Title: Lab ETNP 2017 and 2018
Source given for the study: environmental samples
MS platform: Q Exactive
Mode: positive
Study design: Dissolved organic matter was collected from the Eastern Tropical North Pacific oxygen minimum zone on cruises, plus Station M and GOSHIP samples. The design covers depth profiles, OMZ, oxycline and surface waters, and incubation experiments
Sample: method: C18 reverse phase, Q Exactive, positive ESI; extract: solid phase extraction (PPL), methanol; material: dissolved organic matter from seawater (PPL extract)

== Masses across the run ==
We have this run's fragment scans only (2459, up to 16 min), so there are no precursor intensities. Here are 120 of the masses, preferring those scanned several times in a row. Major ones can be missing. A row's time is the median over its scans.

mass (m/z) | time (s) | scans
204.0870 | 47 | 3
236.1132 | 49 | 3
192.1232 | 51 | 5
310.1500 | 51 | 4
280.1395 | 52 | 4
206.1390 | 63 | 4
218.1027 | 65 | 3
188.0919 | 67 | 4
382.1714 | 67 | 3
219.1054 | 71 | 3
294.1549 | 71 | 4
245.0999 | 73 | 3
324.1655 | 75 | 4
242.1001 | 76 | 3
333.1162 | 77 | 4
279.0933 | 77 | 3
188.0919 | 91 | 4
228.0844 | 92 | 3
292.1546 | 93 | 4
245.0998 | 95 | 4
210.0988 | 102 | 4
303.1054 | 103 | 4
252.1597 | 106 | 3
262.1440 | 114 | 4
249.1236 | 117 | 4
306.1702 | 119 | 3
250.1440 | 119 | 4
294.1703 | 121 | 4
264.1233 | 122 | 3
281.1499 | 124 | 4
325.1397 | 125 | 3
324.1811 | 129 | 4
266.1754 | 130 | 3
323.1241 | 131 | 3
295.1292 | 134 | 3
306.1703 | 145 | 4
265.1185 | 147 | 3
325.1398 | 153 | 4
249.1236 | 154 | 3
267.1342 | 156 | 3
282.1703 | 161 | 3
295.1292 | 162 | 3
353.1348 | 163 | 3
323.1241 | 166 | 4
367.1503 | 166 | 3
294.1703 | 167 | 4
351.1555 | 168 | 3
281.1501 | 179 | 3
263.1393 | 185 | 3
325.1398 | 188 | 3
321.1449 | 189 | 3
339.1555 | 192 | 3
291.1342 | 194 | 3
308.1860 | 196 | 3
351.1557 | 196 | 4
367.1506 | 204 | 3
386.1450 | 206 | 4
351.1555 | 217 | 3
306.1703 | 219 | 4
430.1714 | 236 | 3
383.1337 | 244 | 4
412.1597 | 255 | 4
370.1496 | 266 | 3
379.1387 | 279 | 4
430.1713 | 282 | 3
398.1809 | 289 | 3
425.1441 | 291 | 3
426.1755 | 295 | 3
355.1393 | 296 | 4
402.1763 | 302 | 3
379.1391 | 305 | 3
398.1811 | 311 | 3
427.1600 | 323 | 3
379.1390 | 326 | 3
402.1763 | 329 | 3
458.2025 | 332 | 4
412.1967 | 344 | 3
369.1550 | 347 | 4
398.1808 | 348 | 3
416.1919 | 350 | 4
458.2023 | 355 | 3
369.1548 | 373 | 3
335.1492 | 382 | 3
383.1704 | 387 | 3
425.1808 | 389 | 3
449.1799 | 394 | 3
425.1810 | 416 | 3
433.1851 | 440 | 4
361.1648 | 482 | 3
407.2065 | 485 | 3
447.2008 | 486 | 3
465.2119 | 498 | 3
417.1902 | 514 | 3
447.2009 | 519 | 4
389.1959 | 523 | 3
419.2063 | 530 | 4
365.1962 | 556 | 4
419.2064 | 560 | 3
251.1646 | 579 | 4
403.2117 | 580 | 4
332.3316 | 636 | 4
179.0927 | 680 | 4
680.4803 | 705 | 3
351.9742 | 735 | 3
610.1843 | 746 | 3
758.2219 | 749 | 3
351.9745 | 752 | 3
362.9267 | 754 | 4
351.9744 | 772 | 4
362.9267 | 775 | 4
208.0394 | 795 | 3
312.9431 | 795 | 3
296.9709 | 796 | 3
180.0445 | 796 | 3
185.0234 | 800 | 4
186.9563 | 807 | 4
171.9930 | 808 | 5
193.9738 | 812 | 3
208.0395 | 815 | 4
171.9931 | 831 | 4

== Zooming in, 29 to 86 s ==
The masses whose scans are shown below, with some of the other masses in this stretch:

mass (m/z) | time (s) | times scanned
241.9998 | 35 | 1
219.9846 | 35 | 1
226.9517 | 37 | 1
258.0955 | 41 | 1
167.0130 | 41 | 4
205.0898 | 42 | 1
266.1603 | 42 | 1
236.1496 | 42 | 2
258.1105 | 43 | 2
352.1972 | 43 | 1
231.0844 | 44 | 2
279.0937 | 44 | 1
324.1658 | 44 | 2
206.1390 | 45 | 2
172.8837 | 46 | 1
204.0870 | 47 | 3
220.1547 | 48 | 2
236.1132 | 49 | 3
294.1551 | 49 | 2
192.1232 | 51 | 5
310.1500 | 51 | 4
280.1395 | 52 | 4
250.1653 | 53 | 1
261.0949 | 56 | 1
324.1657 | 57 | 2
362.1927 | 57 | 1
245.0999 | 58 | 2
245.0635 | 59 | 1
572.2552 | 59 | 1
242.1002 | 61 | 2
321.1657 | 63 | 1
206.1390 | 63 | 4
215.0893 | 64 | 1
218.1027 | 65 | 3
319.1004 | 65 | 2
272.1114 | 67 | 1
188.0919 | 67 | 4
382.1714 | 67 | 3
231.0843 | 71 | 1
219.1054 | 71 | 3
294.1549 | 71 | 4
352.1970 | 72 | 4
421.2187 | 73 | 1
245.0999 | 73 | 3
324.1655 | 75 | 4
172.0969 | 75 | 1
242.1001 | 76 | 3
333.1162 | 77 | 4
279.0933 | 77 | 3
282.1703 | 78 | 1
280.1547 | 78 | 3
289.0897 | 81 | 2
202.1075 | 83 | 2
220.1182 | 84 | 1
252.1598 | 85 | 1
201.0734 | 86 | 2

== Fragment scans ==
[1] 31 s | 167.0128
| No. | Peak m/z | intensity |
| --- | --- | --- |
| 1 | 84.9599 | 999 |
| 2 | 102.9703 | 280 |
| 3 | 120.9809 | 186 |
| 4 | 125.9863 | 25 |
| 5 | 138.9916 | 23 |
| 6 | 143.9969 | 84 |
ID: Reads as inorganic or metal-containing ion. Confidence 0.80.

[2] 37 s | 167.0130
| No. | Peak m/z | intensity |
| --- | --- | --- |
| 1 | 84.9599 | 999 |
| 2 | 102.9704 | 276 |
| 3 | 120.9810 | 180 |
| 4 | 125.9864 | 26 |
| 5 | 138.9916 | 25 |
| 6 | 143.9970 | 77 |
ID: Reads as inorganic or metal-containing ion. Confidence 0.80.

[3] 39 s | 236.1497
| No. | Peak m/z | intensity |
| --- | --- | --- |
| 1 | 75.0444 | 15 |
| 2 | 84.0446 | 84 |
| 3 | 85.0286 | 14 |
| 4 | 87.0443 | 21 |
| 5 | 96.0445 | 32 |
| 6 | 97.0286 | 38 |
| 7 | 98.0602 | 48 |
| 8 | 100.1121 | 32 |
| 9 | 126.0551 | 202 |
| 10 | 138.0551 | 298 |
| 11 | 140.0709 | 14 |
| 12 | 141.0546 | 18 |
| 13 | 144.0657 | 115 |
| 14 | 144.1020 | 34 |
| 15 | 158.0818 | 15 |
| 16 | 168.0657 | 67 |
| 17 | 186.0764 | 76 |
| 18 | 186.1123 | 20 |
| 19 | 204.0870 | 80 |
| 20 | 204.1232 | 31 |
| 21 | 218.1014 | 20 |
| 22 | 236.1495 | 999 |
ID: Ion formula probably C10H22NO5+. This spectrum alone may not be enough to confirm it. Confidence 0.56.
Assigned peaks:
- 236.1495 C10H22NO5+ (precursor)
- 204.1232 C9H18NO4+ (CH4O lost)
- 186.1123 C9H16NO3+
- 158.0818 C7H12NO3+
- 144.1020 C7H14NO2+ (C3H8O3 lost)
- 141.0546 C7H9O3+
- 140.0709 C7H10NO2+
- 138.0551 C7H8NO2+
- 126.0551 C6H8NO2+
- 100.1121 C6H14N+ (C4H8O5 lost)
- 98.0602 C5H8NO+
- 97.0286 C5H5O2+
- 96.0445 C5H6NO+
- 87.0443 C4H7O2+ (C6H15NO3 lost)
- 85.0286 C4H5O2+
- 84.0446 C4H6NO+
- 75.0444 C3H7O2+ (C7H15NO3 lost)
Candidates for C10H21NO5 [M+H]+, with the chance of each:
- 2-[2-(2-hydroxyethoxy)ethoxy]ethyl 4-aminobutanoate, NCCCC(=O)OCCOCCOCCO (26%)
- none of these (74%)

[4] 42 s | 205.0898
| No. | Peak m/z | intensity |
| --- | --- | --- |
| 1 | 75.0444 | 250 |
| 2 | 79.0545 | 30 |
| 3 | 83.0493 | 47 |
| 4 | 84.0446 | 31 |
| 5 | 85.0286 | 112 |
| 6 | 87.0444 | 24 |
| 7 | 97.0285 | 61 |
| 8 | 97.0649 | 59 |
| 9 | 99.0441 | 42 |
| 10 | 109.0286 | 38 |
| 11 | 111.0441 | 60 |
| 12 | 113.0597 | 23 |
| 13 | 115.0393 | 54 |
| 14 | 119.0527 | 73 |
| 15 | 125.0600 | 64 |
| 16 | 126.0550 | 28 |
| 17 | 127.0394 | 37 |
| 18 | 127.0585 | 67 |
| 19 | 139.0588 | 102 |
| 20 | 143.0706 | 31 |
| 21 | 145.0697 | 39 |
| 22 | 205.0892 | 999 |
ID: Ion C8H14NO5+, likely [M+H-H2O]+ of C8H15NO6; structure open. The selected precursor is its M+1 isotope peak. Confidence 0.86.

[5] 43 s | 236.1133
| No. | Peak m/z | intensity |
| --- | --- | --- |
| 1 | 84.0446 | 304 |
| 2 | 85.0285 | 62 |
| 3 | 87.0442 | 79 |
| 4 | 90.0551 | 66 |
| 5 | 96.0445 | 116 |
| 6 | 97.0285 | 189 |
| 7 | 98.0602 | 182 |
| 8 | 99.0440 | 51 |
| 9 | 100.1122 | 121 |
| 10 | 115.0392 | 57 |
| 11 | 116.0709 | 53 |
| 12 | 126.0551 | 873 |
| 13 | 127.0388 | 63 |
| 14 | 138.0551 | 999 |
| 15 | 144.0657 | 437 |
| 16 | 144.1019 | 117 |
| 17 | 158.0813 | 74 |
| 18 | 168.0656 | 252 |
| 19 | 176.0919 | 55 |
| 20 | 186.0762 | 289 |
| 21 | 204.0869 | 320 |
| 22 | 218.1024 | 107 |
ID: Likely Methyl 2-acetamido-2-deoxy-glucopyranoside, COC1OC(CO)C(O)C(O)C1NC(C)=O or a close isomer (C9H17NO6, [M+H]+). Confidence 0.77. Likely class: Organooxygen compounds.
Assigned peaks:
- 218.1024 C9H16NO5+ (H2O lost)
- 204.0869 C8H14NO5+ (CH4O lost)
- 186.0762 C8H12NO4+
- 176.0919 C7H14NO4+ (C2H4O2 lost)
- 168.0656 C8H10NO3+
- 158.0813 C7H12NO3+ (C2H6O3 lost)
- 144.1019 C7H14NO2+ (C2H4O4 lost)
- 144.0657 C6H10NO3+ (C3H8O3 lost)
- 138.0551 C7H8NO2+
- 127.0388 C6H7O3+
- 126.0551 C6H8NO2+
- 116.0709 C5H10NO2+ (C4H8O4 lost)
- 115.0392 C5H7O3+ (C4H11NO3 lost)
- 100.1122 C6H14N+ (C3H4O6 lost)
- 99.0440 C5H7O2+ (C4H11NO4 lost)
- 98.0602 C5H8NO+ (C4H10O5 lost)
- 97.0285 C5H5O2+
- 96.0445 C5H6NO+
- 90.0551 C3H8NO2+ (C6H10O4 lost)
- 87.0442 C4H7O2+ (C5H11NO4 lost)
- 85.0285 C4H5O2+ (C5H13NO4 lost)
- 84.0446 C4H6NO+ (C5H12O5 lost)

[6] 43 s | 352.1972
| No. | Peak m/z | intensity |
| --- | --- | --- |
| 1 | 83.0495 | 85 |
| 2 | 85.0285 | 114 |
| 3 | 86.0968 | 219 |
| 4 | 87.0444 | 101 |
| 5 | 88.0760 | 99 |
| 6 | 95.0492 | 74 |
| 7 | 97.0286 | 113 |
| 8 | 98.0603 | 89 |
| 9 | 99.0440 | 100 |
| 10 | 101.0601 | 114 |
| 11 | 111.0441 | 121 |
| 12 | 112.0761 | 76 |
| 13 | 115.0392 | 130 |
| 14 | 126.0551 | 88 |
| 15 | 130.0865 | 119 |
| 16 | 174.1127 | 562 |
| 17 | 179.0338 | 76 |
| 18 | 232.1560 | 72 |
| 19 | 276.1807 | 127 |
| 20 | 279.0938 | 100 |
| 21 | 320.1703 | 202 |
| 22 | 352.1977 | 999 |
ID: Ion C15H30NO8+, likely [M+H]+ of C15H29NO8; structure open. A better scan would help confirm this. Confidence 0.85.
Assigned peaks:
- 352.1977 C15H30NO8+ (precursor)
- 320.1703 C14H26NO7+ (CH4O lost)
- 276.1807 C13H26NO5+ (C2H4O3 lost)
- 179.0338 C9H7O4+
- 174.1127 C8H16NO3+ (C7H14O5 lost)
- 130.0865 C6H12NO2+
- 126.0551 C6H8NO2+
- 115.0392 C5H7O3+
- 112.0761 C6H10NO+
- 111.0441 C6H7O2+
- 101.0601 C5H9O2+
- 99.0440 C5H7O2+
- 98.0603 C5H8NO+
- 97.0286 C5H5O2+
- 95.0492 C6H7O+
- 88.0760 C4H10NO+
- 87.0444 C4H7O2+
- 86.0968 C5H12N+
- 85.0285 C4H5O2+
- 83.0495 C5H7O+

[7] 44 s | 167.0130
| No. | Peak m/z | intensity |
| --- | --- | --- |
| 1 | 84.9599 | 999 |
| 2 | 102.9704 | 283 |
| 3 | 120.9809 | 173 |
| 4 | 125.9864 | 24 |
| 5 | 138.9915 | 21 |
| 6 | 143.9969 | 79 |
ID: Reads as inorganic or metal-containing ion. Confidence 0.80.

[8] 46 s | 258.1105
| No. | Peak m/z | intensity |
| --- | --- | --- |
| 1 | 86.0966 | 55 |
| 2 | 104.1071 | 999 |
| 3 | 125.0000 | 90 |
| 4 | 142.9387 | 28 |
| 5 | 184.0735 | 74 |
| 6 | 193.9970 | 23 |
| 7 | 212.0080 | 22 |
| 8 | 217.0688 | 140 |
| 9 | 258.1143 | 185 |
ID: Candidate ion formulas, none certain: C8H21NO6P+, score 0.50. If C8H21NO6P+: peaks explained: 184.0735 C5H15NO4P+, 125.0000 C2H6O4P+, 104.1071 C5H14NO+, 86.0966 C5H12N+. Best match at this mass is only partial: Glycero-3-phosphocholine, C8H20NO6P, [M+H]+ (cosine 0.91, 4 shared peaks).

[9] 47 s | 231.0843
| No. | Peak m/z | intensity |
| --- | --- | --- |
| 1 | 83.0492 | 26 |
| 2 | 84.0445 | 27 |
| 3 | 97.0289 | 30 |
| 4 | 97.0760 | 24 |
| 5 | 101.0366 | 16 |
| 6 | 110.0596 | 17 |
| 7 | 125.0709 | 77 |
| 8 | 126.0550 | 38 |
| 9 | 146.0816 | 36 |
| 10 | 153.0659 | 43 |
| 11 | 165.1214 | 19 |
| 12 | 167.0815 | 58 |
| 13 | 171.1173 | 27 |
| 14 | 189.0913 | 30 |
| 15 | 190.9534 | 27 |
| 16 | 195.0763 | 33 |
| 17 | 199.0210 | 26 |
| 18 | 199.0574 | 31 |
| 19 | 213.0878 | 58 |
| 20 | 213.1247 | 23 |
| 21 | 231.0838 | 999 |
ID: Ion formula probably C8H16NaO6+. A better scan would help confirm this.

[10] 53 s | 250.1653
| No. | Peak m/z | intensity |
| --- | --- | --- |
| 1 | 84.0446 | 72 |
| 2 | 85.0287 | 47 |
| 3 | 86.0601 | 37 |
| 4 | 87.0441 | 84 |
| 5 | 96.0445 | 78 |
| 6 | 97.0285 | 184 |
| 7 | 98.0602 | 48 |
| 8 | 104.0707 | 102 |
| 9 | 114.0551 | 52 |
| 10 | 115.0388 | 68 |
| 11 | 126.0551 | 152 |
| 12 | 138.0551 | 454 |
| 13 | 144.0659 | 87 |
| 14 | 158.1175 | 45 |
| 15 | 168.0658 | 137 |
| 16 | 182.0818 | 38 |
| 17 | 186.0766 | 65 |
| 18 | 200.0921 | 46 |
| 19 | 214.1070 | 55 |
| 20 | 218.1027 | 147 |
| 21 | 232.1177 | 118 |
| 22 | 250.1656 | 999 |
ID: Fragments with one fitting formula: 158.1175 C8H16NO2+, 104.0707 C4H10NO2+, 87.0441 C4H7O2+, 86.0601 C4H8NO+. No confident formula. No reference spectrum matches.

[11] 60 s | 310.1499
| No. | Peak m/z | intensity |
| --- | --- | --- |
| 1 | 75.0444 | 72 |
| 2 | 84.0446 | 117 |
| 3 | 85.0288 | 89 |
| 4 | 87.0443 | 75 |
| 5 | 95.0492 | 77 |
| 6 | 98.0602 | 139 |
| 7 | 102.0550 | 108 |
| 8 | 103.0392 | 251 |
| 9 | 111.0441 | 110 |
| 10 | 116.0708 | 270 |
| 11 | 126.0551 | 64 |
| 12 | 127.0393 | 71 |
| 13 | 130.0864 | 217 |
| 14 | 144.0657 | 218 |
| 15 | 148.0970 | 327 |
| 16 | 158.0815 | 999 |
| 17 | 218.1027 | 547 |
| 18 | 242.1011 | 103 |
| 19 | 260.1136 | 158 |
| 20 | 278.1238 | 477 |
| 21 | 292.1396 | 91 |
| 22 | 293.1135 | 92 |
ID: Composition C12H24NO8+; not identified further. Confidence 0.97.
Assigned peaks:
- 292.1396 C12H22NO7+ (H2O lost)
- 278.1238 C11H20NO7+ (CH4O lost)
- 260.1136 C11H18NO6+
- 218.1027 C9H16NO5+ (C3H8O3 lost)
- 158.0815 C7H12NO3+ (C5H12O5 lost)
- 148.0970 C6H14NO3+ (C6H10O5 lost)
- 144.0657 C6H10NO3+ (C6H14O5 lost)
- 130.0864 C6H12NO2+ (C6H12O6 lost)
- 127.0393 C6H7O3+
- 126.0551 C6H8NO2+
- 116.0708 C5H10NO2+ (C7H14O6 lost)
- 111.0441 C6H7O2+
- 103.0392 C4H7O3+
- 102.0550 C4H8NO2+
- 98.0602 C5H8NO+
- 95.0492 C6H7O+
- 87.0443 C4H7O2+
- 85.0288 C4H5O2+
- 84.0446 C4H6NO+
- 75.0444 C3H7O2+

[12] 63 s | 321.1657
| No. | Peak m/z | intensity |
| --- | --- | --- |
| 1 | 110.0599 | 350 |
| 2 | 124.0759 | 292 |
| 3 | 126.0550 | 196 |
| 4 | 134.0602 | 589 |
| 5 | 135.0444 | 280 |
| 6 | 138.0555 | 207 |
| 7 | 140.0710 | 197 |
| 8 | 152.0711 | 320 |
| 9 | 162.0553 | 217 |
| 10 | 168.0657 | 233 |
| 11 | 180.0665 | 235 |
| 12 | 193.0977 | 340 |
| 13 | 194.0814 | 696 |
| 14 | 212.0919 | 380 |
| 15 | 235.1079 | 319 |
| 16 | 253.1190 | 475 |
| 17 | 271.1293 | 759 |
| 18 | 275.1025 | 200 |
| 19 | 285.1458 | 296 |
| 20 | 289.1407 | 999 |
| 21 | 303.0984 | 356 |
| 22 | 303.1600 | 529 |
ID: Ion C13H25N2O7+, likely [M+H]+ of C13H24N2O7; structure open. Confidence 0.86.
Assigned peaks:
- 289.1407 C12H21N2O6+ (CH4O lost)
- 285.1458 C13H21N2O5+ (2 H2O lost)
- 271.1293 C12H19N2O5+
- 253.1190 C12H17N2O4+
- 235.1079 C12H15N2O3+
- 212.0919 C10H14NO4+
- 194.0814 C10H12NO3+
- 193.0977 C10H13N2O2+
- 168.0657 C8H10NO3+
- 162.0553 C9H8NO2+
- 152.0711 C8H10NO2+
- 140.0710 C7H10NO2+ (C6H15NO5 lost)
- 138.0555 C7H8NO2+
- 135.0444 C8H7O2+
- 134.0602 C8H8NO+
- 126.0550 C6H8NO2+ (C7H17NO5 lost)
- 124.0759 C7H10NO+ (C6H15NO6 lost)
- 110.0599 C6H8NO+

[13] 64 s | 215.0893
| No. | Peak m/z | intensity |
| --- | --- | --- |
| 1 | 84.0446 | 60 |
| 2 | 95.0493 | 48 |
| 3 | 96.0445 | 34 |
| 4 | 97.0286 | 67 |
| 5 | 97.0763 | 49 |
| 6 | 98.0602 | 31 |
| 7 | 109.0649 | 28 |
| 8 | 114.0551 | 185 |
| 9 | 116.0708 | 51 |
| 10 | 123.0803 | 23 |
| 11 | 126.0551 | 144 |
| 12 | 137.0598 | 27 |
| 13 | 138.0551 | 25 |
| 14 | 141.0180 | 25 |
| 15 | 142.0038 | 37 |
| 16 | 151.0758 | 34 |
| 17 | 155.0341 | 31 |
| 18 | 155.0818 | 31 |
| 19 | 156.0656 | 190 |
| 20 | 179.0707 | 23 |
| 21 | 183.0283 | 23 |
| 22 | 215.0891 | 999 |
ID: Ion formula probably C8H16NaO5+. A better scan would help confirm this.

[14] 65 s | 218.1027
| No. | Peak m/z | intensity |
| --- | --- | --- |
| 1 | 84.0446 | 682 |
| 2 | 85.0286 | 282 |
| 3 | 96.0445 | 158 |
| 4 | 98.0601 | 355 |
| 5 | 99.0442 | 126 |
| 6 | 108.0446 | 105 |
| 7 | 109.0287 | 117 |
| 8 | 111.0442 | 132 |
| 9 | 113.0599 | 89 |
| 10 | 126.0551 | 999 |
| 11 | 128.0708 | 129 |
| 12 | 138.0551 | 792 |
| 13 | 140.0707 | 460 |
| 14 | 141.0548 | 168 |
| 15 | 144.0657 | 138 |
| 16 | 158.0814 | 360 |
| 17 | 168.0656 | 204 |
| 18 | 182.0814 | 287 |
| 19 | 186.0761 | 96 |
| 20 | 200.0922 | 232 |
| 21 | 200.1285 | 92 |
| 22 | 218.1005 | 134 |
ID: Composition C9H16NO5+; not identified further. Confidence 1.00.
Assigned peaks:
- 218.1005 C9H16NO5+ (precursor)
- 200.0922 C9H14NO4+ (H2O lost)
- 186.0761 C8H12NO4+ (CH4O lost)
- 182.0814 C9H12NO3+ (2 H2O lost)
- 168.0656 C8H10NO3+
- 158.0814 C7H12NO3+ (C2H4O2 lost)
- 144.0657 C6H10NO3+ (C3H6O2 lost)
- 141.0548 C7H9O3+ (C2H7NO2 lost)
- 140.0707 C7H10NO2+ (C2H6O3 lost)
- 138.0551 C7H8NO2+
- 128.0708 C6H10NO2+ (C3H6O3 lost)
- 126.0551 C6H8NO2+ (C3H8O3 lost)
- 113.0599 C6H9O2+ (C3H7NO3 lost)
- 111.0442 C6H7O2+ (C3H9NO3 lost)
- 109.0287 C6H5O2+
- 108.0446 C6H6NO+
- 99.0442 C5H7O2+ (C4H9NO3 lost)
- 98.0601 C5H8NO+ (C4H8O4 lost)
- 96.0445 C5H6NO+ (C4H10O4 lost)
- 85.0286 C4H5O2+ (C5H11NO3 lost)
- 84.0446 C4H6NO+ (C5H10O4 lost)

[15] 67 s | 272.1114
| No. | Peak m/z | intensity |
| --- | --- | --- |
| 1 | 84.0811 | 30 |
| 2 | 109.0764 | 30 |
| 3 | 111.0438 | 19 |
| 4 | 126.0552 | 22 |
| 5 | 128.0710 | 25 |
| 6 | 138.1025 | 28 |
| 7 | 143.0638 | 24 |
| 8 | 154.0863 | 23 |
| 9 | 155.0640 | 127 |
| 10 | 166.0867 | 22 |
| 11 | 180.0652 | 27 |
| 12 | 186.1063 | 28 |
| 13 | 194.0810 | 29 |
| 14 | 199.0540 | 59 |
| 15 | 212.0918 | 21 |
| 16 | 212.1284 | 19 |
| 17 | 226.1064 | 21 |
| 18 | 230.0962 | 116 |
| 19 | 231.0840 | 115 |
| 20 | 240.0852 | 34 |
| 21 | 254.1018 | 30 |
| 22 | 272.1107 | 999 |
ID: Ion formula probably C10H19NNaO6+. This ion alone may not settle the call. Confidence 0.77.
Assigned peaks:
- 272.1107 C10H19NNaO6+ (precursor)
- 240.0852 C9H15NNaO5+ (CH4O lost)
- 231.0840 C8H16NaO6+ (C2H3N lost)
- 212.0918 C10H14NO4+
- 194.0810 C10H12NO3+
- 180.0652 C9H10NO3+
- 166.0867 C9H12NO2+
- 154.0863 C8H12NO2+
- 128.0710 C6H10NO2+ (C4H9NaO4 lost)
- 126.0552 C6H8NO2+
- 111.0438 C6H7O2+
- 84.0811 C5H10N+ (C5H9NaO6 lost)

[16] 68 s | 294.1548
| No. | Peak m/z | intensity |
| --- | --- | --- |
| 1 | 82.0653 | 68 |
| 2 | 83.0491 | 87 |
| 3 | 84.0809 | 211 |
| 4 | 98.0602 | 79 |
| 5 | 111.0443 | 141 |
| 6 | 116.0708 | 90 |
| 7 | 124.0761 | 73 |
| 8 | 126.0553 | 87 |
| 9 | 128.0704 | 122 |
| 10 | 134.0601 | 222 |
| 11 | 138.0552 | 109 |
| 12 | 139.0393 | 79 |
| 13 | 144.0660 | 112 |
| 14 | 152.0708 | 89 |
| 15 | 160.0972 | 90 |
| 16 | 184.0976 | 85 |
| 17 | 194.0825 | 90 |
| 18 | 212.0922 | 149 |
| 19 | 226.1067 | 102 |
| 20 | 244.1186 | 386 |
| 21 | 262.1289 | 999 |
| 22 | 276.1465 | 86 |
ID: Ion C12H24NO7+, likely [M+H]+ of C12H23NO7; structure open. Confidence 0.97. Likely class: Organooxygen compounds.
Assigned peaks:
- 262.1289 C11H20NO6+ (CH4O lost)
- 244.1186 C11H18NO5+
- 212.0922 C10H14NO4+
- 184.0976 C9H14NO3+
- 160.0972 C7H14NO3+ (C5H10O4 lost)
- 152.0708 C8H10NO2+
- 144.0660 C6H10NO3+ (C6H14O4 lost)
- 139.0393 C7H7O3+
- 138.0552 C7H8NO2+
- 134.0601 C8H8NO+
- 128.0704 C6H10NO2+ (C6H14O5 lost)
- 126.0553 C6H8NO2+
- 124.0761 C7H10NO+
- 116.0708 C5H10NO2+ (C7H14O5 lost)
- 111.0443 C6H7O2+
- 98.0602 C5H8NO+ (C7H16O6 lost)
- 84.0809 C5H10N+
- 83.0491 C5H7O+
- 82.0653 C5H8N+

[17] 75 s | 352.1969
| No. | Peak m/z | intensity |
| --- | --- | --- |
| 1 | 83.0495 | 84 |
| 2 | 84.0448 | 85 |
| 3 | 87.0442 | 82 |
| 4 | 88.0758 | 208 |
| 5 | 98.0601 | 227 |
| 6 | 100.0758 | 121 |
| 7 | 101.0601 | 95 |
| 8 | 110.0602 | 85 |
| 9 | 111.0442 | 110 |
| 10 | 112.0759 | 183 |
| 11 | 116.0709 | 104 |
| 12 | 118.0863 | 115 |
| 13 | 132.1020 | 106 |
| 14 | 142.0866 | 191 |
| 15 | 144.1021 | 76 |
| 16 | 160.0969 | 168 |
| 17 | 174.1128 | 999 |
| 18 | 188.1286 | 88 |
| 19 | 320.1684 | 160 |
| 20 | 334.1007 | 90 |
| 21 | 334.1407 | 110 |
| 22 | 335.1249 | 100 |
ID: Ion C15H30NO8+, likely [M+H]+ of C15H29NO8; structure open. Confidence 0.96. Likely class: Organooxygen compounds.
Assigned peaks:
- 188.1286 C9H18NO3+ (C6H12O5 lost)
- 174.1128 C8H16NO3+ (C7H14O5 lost)
- 160.0969 C7H14NO3+ (C8H16O5 lost)
- 144.1021 C7H14NO2+
- 142.0866 C7H12NO2+
- 132.1020 C6H14NO2+
- 118.0863 C5H12NO2+
- 116.0709 C5H10NO2+
- 112.0759 C6H10NO+
- 111.0442 C6H7O2+
- 110.0602 C6H8NO+
- 101.0601 C5H9O2+
- 100.0758 C5H10NO+
- 98.0601 C5H8NO+
- 88.0758 C4H10NO+
- 87.0442 C4H7O2+
- 84.0448 C4H6NO+
- 83.0495 C5H7O+

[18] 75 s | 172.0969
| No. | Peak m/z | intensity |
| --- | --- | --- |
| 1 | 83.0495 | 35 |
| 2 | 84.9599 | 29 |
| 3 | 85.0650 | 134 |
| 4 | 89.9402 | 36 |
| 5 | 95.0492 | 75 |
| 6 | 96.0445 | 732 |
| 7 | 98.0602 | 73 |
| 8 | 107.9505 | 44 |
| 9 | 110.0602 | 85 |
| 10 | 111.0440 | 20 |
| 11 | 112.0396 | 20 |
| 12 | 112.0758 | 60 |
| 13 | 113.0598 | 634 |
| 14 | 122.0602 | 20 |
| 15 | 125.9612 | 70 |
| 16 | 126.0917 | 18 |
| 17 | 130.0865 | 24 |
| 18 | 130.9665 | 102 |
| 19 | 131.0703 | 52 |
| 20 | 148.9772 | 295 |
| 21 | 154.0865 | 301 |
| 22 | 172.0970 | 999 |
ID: Composition C8H14NO3+; not identified further. Confidence 0.99.
Assigned peaks:
- 172.0970 C8H14NO3+ (precursor)
- 154.0865 C8H12NO2+ (H2O lost)
- 131.0703 C6H11O3+ (C2H3N lost)
- 113.0598 C6H9O2+ (C2H5NO lost)
- 112.0758 C6H10NO+ (C2H4O2 lost)
- 110.0602 C6H8NO+ (C2H6O2 lost)
- 98.0602 C5H8NO+ (C3H6O2 lost)
- 96.0445 C5H6NO+ (C3H8O2 lost)
- 95.0492 C6H7O+ (C2H7NO2 lost)
- 85.0650 C5H9O+ (C3H5NO2 lost)
- 83.0495 C5H7O+ (C3H7NO2 lost)

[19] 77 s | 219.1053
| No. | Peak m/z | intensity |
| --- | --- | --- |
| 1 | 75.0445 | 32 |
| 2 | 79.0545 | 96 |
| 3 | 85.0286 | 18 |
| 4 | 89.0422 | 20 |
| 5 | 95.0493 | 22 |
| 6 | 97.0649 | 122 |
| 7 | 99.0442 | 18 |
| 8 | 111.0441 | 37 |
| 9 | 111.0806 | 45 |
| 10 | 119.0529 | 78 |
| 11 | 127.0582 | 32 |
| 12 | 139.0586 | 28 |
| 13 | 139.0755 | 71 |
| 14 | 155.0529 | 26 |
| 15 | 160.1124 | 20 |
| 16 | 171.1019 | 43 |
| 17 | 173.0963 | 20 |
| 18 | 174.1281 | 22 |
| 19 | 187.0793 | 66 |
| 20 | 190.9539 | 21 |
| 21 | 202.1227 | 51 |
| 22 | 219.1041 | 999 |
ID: Ion formula probably C10H19O3S+. Confidence 0.51.
Assigned peaks:
- 219.1041 C10H19O3S+ (precursor)
- 187.0793 C9H15O2S+ (CH4O lost)
- 171.1019 C9H15O3+ (CH4S lost)
- 155.0529 C8H11OS+
- 139.0755 C8H11O2+
- 139.0586 C8H11S+
- 127.0582 C7H11S+ (C3H8O3 lost)
- 119.0529 C5H11OS+ (C5H8O2 lost)
- 111.0806 C7H11O+ (C3H8O2S lost)
- 111.0441 C6H7O2+
- 99.0442 C5H7O2+ (C5H12OS lost)
- 97.0649 C6H9O+ (C4H10O2S lost)
- 95.0493 C6H7O+
- 89.0422 C4H9S+ (C6H10O3 lost)
- 85.0286 C4H5O2+ (C6H14OS lost)
- 79.0545 C6H7+
- 75.0445 C3H7O2+ (C7H12OS lost)

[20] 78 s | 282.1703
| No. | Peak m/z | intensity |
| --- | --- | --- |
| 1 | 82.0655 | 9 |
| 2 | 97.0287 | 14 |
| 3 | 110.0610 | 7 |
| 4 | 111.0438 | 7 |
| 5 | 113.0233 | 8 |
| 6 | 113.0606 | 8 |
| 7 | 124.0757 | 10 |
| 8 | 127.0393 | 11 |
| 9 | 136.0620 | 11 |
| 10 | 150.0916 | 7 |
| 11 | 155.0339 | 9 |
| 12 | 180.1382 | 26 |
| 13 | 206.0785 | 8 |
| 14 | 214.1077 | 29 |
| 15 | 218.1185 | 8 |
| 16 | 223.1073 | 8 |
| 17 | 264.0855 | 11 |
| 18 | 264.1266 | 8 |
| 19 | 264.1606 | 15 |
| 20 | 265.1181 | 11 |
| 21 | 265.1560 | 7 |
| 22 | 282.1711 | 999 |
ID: Ion C15H24NO4+, likely [M+H]+ of C15H23NO4; structure open. Confidence 0.84.
Assigned peaks:
- 282.1711 C15H24NO4+ (precursor)
- 264.1606 C15H22NO3+ (H2O lost)
- 218.1185 C13H16NO2+
- 214.1077 C10H16NO4+ (C5H8 lost)
- 180.1382 C11H18NO+ (C4H6O3 lost)
- 155.0339 C7H7O4+ (C8H17N lost)
- 150.0916 C9H12NO+ (C6H12O3 lost)
- 127.0393 C6H7O3+ (C9H17NO lost)
- 124.0757 C7H10NO+ (C8H14O3 lost)
- 113.0606 C6H9O2+ (C9H15NO2 lost)
- 113.0233 C5H5O3+ (C10H19NO lost)
- 111.0438 C6H7O2+ (C9H17NO2 lost)
- 110.0610 C6H8NO+ (C9H16O3 lost)
- 97.0287 C5H5O2+ (C10H19NO2 lost)
- 82.0655 C5H8N+
Candidates for C15H23NO4 [M+H]+, with the chance of each:
- Cycloheximide, CC1CC(C)C(=O)C(C(O)CC2CC(=O)NC(=O)C2)C1 (12%)
- none of these (88%)

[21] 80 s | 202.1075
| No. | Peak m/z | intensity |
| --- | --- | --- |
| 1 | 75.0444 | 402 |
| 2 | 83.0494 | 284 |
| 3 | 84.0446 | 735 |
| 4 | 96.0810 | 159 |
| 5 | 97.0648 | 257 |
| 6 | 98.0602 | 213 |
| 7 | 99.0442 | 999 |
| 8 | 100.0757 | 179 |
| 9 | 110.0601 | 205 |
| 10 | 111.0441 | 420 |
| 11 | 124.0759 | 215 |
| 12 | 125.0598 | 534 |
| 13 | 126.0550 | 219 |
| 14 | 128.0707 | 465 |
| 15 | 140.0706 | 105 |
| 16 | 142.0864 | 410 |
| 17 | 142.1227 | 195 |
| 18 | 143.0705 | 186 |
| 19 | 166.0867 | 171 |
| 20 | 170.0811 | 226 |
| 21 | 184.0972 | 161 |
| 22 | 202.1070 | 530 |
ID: Composition C9H16NO4+; not identified further. Confidence 1.00.
Assigned peaks:
- 202.1070 C9H16NO4+ (precursor)
- 184.0972 C9H14NO3+ (H2O lost)
- 170.0811 C8H12NO3+ (CH4O lost)
- 166.0867 C9H12NO2+ (2 H2O lost)
- 143.0705 C7H11O3+ (C2H5NO lost)
- 142.0864 C7H12NO2+ (C2H4O2 lost)
- 140.0706 C7H10NO2+ (C2H6O2 lost)
- 128.0707 C6H10NO2+ (C3H6O2 lost)
- 126.0550 C6H8NO2+ (C3H8O2 lost)
- 125.0598 C7H9O2+ (C2H7NO2 lost)
- 124.0759 C7H10NO+ (C2H6O3 lost)
- 111.0441 C6H7O2+ (C3H9NO2 lost)
- 110.0601 C6H8NO+ (C3H8O3 lost)
- 100.0757 C5H10NO+ (C4H6O3 lost)
- 99.0442 C5H7O2+ (C4H9NO2 lost)
- 98.0602 C5H8NO+ (C4H8O3 lost)
- 97.0648 C6H9O+ (C3H7NO3 lost)
- 96.0810 C6H10N+ (C3H6O4 lost)
- 84.0446 C4H6NO+ (C5H10O3 lost)
- 83.0494 C5H7O+ (C4H9NO3 lost)
- 75.0444 C3H7O2+ (C6H9NO2 lost)

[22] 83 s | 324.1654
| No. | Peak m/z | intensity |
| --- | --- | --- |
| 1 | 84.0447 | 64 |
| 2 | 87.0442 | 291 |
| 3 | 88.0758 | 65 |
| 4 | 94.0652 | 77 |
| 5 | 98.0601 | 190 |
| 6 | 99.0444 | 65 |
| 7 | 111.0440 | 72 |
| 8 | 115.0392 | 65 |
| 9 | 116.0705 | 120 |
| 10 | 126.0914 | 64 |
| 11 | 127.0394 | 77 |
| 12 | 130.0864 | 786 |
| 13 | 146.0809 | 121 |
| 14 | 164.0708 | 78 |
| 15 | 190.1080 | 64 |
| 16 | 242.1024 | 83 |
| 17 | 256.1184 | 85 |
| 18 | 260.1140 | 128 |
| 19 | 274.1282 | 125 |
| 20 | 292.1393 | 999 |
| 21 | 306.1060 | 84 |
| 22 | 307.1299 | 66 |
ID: Ion C13H26NO8+, likely [M+H]+ of C13H25NO8; structure open. Confidence 0.98. Likely class: Organooxygen compounds.
Assigned peaks:
- 292.1393 C12H22NO7+ (CH4O lost)
- 274.1282 C12H20NO6+
- 260.1140 C11H18NO6+
- 256.1184 C12H18NO5+
- 242.1024 C11H16NO5+
- 190.1080 C8H16NO4+ (C5H10O4 lost)
- 164.0708 C9H10NO2+
- 146.0809 C6H12NO3+ (C7H14O5 lost)
- 130.0864 C6H12NO2+ (C7H14O6 lost)
- 127.0394 C6H7O3+
- 126.0914 C7H12NO+ (C6H14O7 lost)
- 116.0705 C5H10NO2+
- 115.0392 C5H7O3+
- 111.0440 C6H7O2+
- 99.0444 C5H7O2+
- 98.0601 C5H8NO+
- 94.0652 C6H8N+
- 88.0758 C4H10NO+
- 87.0442 C4H7O2+
- 84.0447 C4H6NO+

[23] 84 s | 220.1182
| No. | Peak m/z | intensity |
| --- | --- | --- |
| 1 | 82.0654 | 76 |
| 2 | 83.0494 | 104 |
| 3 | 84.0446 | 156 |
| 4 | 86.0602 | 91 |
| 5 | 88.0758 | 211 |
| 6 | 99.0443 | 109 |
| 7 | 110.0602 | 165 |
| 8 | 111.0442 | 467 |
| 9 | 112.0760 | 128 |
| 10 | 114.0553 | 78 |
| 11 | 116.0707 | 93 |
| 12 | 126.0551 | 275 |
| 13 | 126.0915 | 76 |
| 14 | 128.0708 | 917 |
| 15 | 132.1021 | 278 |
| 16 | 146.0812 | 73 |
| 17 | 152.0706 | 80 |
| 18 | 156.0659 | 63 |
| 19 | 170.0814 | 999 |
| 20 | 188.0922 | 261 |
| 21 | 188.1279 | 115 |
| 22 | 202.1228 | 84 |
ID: Ion C9H18NO5+, likely [M+H]+ of C9H17NO5; structure open. Confidence 0.99. Likely class: Organooxygen compounds.
Assigned peaks:
- 188.0922 C8H14NO4+ (CH4O lost)
- 170.0814 C8H12NO3+
- 156.0659 C7H10NO3+
- 152.0706 C8H10NO2+
- 146.0812 C6H12NO3+ (C3H6O2 lost)
- 132.1021 C6H14NO2+ (C3H4O3 lost)
- 128.0708 C6H10NO2+ (C3H8O3 lost)
- 126.0915 C7H12NO+ (C2H6O4 lost)
- 126.0551 C6H8NO2+
- 116.0707 C5H10NO2+ (C4H8O3 lost)
- 114.0553 C5H8NO2+ (C4H10O3 lost)
- 112.0760 C6H10NO+ (C3H8O4 lost)
- 111.0442 C6H7O2+
- 110.0602 C6H8NO+
- 99.0443 C5H7O2+ (C4H11NO3 lost)
- 88.0758 C4H10NO+ (C5H8O4 lost)
- 86.0602 C4H8NO+ (C5H10O4 lost)
- 84.0446 C4H6NO+ (C5H12O4 lost)
- 83.0494 C5H7O+ (C4H11NO4 lost)
- 82.0654 C5H8N+ (C4H10O5 lost)

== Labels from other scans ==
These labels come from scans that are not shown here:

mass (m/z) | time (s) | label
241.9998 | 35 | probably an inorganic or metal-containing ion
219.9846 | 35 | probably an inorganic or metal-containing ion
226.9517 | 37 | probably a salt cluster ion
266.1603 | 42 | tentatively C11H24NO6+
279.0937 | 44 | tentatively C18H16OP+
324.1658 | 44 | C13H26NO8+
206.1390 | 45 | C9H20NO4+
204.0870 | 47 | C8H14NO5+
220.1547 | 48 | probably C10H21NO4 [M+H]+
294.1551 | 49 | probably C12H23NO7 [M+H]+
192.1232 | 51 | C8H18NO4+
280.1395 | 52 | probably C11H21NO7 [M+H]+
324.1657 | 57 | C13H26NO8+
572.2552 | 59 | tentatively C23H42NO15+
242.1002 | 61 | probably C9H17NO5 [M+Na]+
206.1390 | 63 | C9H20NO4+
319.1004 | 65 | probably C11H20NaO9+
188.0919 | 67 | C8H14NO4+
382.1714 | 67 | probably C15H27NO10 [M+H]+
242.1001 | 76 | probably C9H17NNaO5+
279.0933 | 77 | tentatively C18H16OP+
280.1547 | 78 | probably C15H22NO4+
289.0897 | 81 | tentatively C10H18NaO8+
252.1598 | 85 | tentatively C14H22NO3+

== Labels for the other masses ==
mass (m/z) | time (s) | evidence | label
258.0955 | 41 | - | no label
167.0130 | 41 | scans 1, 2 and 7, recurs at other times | probably an inorganic or metal-containing ion (perhaps background, or a peak's tail)
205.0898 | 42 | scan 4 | perhaps an isotope peak of C8H14NO5+
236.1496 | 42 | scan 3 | tentatively C10H22NO5+
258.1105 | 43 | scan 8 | no label
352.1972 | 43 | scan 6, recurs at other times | probably C15H29NO8 [M+H]+ (perhaps background, or a peak's tail)
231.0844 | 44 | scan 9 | tentatively C8H16NaO6+
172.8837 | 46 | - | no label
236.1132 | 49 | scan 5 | likely Methyl 2-acetamido-2-deoxy-glucopyranoside or an isomer, C9H17NO6 [M+H]+
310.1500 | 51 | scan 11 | C12H24NO8+
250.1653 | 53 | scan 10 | no label
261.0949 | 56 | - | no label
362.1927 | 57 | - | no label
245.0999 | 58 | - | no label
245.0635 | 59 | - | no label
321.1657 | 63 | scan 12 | probably C13H24N2O7 [M+H]+
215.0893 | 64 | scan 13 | tentatively C8H16NaO5+
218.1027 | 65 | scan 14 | C9H16NO5+
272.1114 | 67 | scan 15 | tentatively C10H19NNaO6+
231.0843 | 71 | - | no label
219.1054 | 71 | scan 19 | tentatively C10H19O3S+
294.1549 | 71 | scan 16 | probably C12H23NO7 [M+H]+
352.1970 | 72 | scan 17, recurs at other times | probably C15H29NO8 [M+H]+ (perhaps background, or a peak's tail)
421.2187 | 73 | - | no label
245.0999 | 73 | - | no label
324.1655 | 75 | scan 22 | probably C13H25NO8 [M+H]+
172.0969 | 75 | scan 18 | C8H14NO3+
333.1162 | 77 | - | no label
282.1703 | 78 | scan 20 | probably C15H23NO4 [M+H]+
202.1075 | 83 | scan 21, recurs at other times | C9H16NO4+ (perhaps background, or a peak's tail)
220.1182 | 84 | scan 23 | probably C9H17NO5 [M+H]+
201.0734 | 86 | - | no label